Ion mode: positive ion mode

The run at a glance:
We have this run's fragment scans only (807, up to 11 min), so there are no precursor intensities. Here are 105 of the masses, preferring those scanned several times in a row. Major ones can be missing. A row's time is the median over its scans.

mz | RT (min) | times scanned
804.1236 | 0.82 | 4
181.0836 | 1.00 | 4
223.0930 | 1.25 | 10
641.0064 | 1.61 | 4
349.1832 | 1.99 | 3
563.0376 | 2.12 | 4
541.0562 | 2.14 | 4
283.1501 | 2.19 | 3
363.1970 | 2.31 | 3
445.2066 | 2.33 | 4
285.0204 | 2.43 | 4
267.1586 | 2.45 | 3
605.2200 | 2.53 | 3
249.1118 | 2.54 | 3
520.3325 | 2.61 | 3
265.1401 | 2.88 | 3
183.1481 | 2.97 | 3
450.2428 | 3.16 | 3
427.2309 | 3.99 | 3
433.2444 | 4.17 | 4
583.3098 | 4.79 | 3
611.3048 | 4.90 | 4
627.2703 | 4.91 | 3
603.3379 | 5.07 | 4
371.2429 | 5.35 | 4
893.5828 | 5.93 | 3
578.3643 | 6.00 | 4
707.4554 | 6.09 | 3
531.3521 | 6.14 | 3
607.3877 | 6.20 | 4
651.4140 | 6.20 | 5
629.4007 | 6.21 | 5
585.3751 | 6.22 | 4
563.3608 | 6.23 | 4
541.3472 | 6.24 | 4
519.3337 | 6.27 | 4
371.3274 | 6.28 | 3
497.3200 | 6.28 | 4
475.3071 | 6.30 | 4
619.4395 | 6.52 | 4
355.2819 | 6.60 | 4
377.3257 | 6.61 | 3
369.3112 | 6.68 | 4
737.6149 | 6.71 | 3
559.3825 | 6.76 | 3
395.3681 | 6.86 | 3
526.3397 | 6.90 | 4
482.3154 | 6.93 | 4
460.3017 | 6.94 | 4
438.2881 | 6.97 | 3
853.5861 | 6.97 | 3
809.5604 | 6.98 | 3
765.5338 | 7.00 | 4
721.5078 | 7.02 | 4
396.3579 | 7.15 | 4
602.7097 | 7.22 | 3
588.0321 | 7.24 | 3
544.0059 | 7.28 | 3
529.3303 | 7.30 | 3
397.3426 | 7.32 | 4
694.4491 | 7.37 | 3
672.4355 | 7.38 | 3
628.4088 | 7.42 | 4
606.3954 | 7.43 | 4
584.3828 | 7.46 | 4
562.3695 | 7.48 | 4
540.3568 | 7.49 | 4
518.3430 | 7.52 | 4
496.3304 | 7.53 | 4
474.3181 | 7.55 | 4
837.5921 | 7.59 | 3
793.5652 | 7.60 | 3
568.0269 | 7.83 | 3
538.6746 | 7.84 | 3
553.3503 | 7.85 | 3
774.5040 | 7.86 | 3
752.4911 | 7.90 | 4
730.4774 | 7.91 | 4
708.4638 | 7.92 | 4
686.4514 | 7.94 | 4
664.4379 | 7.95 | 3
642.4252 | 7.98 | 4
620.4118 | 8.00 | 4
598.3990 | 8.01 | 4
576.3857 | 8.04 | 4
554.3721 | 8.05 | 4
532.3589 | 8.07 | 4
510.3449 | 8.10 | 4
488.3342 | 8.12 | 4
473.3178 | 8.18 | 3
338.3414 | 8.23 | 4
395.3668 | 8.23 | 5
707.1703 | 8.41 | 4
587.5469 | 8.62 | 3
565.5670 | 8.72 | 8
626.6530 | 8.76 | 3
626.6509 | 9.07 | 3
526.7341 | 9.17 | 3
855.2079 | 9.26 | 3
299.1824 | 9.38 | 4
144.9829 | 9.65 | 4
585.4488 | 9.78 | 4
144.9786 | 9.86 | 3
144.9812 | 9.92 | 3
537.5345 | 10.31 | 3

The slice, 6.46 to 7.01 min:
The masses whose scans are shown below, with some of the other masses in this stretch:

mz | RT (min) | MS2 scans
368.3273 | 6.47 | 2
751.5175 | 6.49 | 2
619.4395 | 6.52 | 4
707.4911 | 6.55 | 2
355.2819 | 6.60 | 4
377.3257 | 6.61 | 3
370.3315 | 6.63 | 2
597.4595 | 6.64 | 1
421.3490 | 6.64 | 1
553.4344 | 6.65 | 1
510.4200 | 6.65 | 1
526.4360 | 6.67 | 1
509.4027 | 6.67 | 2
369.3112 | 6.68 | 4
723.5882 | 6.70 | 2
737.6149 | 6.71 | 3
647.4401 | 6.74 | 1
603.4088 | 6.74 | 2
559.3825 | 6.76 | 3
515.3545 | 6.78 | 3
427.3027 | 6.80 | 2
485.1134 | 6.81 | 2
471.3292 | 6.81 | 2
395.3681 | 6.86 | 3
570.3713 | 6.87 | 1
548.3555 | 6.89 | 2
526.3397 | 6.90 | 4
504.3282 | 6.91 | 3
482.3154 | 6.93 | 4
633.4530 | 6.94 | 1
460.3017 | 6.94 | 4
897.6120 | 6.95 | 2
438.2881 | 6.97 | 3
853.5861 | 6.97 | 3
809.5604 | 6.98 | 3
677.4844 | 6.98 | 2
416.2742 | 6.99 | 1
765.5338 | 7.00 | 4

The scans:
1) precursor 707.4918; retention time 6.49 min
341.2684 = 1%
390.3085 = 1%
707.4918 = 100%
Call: Ion formula probably C46H69NaO2P+. A better scan would help confirm this.

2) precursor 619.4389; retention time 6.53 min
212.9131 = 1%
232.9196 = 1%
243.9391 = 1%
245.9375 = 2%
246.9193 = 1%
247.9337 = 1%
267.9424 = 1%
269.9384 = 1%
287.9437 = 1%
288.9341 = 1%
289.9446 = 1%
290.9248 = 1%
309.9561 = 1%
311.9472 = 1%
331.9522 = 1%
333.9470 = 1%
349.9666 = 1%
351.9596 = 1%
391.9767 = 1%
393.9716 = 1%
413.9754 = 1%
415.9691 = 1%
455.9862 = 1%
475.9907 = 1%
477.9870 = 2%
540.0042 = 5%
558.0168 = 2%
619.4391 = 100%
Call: Ion formula probably C31H64NaO10+. This ion alone may not settle the call.

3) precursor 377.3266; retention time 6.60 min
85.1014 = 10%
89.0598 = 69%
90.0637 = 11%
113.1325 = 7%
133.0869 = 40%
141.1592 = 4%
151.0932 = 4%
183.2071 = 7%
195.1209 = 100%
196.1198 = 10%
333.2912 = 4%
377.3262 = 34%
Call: Ion formula probably C21H45O5+. A better scan would help confirm this.

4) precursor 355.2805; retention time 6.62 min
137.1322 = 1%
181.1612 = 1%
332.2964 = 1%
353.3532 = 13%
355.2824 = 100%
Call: Ion formula probably C19H40NaO4+. This ion alone may not settle the call.

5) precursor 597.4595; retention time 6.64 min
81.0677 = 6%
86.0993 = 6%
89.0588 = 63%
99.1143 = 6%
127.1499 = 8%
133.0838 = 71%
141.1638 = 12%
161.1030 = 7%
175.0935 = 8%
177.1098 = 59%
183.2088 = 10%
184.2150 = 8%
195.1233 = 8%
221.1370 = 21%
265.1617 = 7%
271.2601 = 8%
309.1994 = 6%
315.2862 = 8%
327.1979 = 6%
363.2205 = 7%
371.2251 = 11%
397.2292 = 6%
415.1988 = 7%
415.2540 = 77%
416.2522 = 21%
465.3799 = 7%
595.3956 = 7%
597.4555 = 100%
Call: The ion is C31H65O10+. A better scan would help confirm this.

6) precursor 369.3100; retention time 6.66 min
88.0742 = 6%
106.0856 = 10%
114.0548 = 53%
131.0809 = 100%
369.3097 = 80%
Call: Ion formula probably C21H41N2O3+. A better scan would help confirm this.
Possible structures for C21H40N2O3 [M+H]+ (probability):
  N-[3-(oxaldehydoylamino)propyl]hexadecanamide, CCCCCCCCCCCCCCCC(=O)NCCCNC(=O)C=O (0.15)
  not listed (0.85)
Annotated peaks:
  106.0856 C4H12NO2+
  114.0548 C5H8NO2+
  131.0809 C5H11N2O2+
  369.3097 C21H41N2O3+ (precursor)

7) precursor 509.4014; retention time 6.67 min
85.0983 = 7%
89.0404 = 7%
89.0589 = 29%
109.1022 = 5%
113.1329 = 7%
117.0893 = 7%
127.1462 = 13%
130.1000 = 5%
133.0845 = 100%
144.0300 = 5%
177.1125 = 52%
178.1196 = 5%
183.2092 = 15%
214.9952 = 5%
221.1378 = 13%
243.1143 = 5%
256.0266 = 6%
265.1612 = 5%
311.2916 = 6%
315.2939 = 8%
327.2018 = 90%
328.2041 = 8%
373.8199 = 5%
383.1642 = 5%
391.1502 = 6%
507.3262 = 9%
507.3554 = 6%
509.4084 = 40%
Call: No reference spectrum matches. No formula scored well. By mass alone: 113.1329 C8H17+, 89.0589 C4H9O2+.

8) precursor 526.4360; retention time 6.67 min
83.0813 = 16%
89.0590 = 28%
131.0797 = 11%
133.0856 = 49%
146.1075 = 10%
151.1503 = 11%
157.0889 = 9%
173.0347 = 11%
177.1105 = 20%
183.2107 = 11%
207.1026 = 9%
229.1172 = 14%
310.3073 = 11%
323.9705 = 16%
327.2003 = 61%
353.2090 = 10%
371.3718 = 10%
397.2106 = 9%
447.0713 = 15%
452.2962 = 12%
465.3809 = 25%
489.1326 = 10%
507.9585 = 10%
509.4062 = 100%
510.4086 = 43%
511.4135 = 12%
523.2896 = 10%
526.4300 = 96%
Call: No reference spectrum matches. No formula scored well. By mass alone: 133.0856 C6H13O3+, 89.0590 C4H9O2+.

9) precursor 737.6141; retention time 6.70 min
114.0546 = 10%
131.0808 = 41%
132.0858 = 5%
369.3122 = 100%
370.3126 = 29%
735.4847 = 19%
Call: Ion formula probably C42H81N4O6+.
Annotated peaks:
  114.0546 C5H8NO2+
  131.0808 C5H11N2O2+
  369.3122 C21H41N2O3+

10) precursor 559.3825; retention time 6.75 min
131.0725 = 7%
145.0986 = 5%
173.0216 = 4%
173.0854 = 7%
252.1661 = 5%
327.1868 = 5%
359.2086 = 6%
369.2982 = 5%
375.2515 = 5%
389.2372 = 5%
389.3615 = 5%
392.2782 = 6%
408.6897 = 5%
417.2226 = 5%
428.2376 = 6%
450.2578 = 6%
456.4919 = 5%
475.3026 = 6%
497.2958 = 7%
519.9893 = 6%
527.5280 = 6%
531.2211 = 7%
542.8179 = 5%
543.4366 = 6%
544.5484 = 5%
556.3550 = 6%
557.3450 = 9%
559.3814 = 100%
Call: Ion formula probably C28H56NaO9+. A better scan would help confirm this.

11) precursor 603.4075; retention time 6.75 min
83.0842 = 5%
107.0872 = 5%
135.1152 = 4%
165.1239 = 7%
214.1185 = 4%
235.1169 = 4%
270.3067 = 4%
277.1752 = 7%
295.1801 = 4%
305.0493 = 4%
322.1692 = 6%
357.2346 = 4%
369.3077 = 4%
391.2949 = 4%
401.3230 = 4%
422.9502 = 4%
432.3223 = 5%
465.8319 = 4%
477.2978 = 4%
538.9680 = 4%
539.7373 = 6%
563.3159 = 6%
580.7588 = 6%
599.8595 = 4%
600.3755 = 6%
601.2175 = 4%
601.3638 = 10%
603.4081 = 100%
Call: Ion formula probably C30H60NaO10+. This ion alone may not settle the call.

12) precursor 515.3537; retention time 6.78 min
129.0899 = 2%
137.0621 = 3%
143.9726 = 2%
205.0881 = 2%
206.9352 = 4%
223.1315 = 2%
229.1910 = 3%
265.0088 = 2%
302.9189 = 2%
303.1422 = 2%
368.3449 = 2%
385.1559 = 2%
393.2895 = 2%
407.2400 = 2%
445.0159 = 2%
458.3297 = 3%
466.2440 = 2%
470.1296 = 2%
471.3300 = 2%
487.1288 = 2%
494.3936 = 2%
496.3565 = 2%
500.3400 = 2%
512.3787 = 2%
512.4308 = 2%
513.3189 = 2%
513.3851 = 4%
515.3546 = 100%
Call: Ion formula probably C26H52NaO8+. A better scan would help confirm this.

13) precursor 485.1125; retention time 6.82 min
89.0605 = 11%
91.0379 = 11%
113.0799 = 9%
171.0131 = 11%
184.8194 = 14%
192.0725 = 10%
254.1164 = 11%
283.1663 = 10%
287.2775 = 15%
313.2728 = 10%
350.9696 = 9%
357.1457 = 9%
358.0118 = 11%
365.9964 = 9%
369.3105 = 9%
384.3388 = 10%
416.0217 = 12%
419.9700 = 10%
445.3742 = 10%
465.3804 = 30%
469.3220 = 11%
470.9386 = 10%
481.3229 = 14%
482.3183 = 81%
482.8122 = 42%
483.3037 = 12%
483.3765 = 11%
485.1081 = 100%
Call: Ion formula probably C23H21F3N2NaO3S+. This ion alone may not settle the call. Much of the strong signal is not assigned to this ion.

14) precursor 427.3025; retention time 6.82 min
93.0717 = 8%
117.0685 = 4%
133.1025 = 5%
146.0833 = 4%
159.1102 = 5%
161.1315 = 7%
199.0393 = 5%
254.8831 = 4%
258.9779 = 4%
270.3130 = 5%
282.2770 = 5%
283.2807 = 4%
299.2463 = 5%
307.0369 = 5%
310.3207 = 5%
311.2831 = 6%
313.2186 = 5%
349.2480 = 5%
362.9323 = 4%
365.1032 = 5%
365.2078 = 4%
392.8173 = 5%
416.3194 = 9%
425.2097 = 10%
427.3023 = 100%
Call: Ion formula probably C22H44NaO6+. This ion alone may not settle the call.

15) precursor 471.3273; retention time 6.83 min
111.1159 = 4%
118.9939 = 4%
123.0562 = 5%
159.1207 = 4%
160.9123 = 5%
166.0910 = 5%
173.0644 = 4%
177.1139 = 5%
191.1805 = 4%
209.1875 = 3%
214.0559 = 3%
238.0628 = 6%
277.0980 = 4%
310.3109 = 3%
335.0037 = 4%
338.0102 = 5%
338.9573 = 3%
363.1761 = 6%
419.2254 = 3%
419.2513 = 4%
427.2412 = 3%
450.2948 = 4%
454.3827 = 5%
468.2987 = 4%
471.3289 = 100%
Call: Ion formula probably C24H48NaO7+. This ion alone may not settle the call.

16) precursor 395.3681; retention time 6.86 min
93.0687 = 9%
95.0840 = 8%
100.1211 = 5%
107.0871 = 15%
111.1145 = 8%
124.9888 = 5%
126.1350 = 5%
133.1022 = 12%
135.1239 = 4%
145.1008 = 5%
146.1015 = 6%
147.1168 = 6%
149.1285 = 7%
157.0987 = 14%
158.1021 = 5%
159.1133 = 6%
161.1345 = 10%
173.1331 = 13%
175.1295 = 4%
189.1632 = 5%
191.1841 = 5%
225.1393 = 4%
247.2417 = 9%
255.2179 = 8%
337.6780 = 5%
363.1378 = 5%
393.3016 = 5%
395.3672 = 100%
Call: Ion formula probably C29H47+. A better scan would help confirm this.

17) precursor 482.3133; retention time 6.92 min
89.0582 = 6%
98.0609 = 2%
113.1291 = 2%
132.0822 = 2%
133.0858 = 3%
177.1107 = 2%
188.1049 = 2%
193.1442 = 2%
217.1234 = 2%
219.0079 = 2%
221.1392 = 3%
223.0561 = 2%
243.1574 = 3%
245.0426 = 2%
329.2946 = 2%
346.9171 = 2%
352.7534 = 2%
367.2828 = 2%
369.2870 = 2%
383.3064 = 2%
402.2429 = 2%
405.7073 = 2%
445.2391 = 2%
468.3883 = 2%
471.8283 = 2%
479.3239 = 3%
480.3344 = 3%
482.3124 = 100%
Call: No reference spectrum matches. No formula scored well. By mass alone: 133.0858 C6H13O3+.

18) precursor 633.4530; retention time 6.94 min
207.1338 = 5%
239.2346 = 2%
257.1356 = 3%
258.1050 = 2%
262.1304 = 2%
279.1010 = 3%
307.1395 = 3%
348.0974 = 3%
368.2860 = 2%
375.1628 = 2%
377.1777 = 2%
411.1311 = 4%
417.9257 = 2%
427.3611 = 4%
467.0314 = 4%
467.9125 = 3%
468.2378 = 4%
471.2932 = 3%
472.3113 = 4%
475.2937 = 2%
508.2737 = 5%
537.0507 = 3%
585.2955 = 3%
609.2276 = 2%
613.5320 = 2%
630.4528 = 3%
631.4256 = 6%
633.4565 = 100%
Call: Ion formula probably C32H66NaO10+. This ion alone may not settle the call.

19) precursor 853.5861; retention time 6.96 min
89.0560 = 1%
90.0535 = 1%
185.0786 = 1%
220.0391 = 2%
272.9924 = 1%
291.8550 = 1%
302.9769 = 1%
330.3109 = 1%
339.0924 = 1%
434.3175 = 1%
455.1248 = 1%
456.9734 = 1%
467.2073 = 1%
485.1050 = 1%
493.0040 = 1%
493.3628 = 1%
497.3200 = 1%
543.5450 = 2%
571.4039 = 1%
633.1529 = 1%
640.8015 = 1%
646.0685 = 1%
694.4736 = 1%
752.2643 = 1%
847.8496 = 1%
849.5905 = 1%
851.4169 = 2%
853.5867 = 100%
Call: Ion formula probably C42H86NaO15+. This ion alone may not settle the call.

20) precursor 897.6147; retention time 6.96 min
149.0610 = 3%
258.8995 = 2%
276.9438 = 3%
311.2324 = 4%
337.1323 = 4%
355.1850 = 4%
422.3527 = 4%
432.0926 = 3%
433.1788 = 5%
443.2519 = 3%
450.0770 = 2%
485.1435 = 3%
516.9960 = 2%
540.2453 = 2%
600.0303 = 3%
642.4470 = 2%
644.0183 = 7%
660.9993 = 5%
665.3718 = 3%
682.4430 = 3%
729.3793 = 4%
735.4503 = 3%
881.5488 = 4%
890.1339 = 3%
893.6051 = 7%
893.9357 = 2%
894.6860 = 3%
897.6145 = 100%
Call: Ion formula probably C44H90NaO16+. This ion alone may not settle the call.

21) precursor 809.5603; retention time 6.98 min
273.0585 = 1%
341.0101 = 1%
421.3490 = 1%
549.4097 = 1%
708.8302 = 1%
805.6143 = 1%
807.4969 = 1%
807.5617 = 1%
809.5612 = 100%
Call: Ion formula probably C40H82NaO14+. This ion alone may not settle the call.

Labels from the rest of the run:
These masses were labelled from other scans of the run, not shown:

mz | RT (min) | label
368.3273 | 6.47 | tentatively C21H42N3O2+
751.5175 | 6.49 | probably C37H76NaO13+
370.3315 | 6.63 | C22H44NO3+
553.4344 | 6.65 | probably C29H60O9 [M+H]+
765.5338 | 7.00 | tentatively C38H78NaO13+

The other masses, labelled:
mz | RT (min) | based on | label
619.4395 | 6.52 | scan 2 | tentatively C31H64NaO10+
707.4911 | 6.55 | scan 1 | tentatively C46H69NaO2P+
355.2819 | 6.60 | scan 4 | tentatively C19H40NaO4+
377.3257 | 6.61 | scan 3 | tentatively C21H45O5+
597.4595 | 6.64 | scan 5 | probably C31H65O10+
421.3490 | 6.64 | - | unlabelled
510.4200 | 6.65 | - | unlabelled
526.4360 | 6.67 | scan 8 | unlabelled
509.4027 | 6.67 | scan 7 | unlabelled
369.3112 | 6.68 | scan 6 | tentatively C21H41N2O3+
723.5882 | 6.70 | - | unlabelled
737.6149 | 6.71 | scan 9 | tentatively C42H81N4O6+
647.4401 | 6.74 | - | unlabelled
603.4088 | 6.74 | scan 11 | tentatively C30H60NaO10+, in a PEG-type series, so probably a contaminant
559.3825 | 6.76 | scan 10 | tentatively C28H56NaO9+, in a PEG-type series, so probably a contaminant
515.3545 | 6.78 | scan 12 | tentatively C26H52NaO8+, in a PEG-type series, so probably a contaminant
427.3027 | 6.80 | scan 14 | tentatively C22H44NaO6+, in a PEG-type series, so probably a contaminant
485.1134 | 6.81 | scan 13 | tentatively C23H21F3N2NaO3S+ (the spectrum may be mixed)
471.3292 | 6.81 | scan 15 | tentatively C24H48NaO7+, in a PEG-type series, so probably a contaminant
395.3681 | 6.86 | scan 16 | tentatively C29H47+
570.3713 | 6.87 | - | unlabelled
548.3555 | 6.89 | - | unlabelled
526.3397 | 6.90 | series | likely an ethoxylated polymer, one of a series 44.026 Da apart in neutral mass
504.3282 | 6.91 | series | likely an ethoxylated polymer, one of a series 44.026 Da apart in neutral mass
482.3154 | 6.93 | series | likely an ethoxylated polymer, one of a series 44.026 Da apart in neutral mass
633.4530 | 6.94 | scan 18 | tentatively C32H66NaO10+
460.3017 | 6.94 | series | likely an ethoxylated polymer, one of a series 44.026 Da apart in neutral mass
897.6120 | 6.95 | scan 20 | tentatively C44H90NaO16+
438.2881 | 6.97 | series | likely an ethoxylated polymer, one of a series 44.026 Da apart in neutral mass
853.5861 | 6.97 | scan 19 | tentatively C42H86NaO15+
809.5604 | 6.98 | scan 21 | tentatively C40H82NaO14+
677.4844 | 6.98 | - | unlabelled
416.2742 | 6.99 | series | likely an ethoxylated polymer, one of a series 44.026 Da apart in neutral mass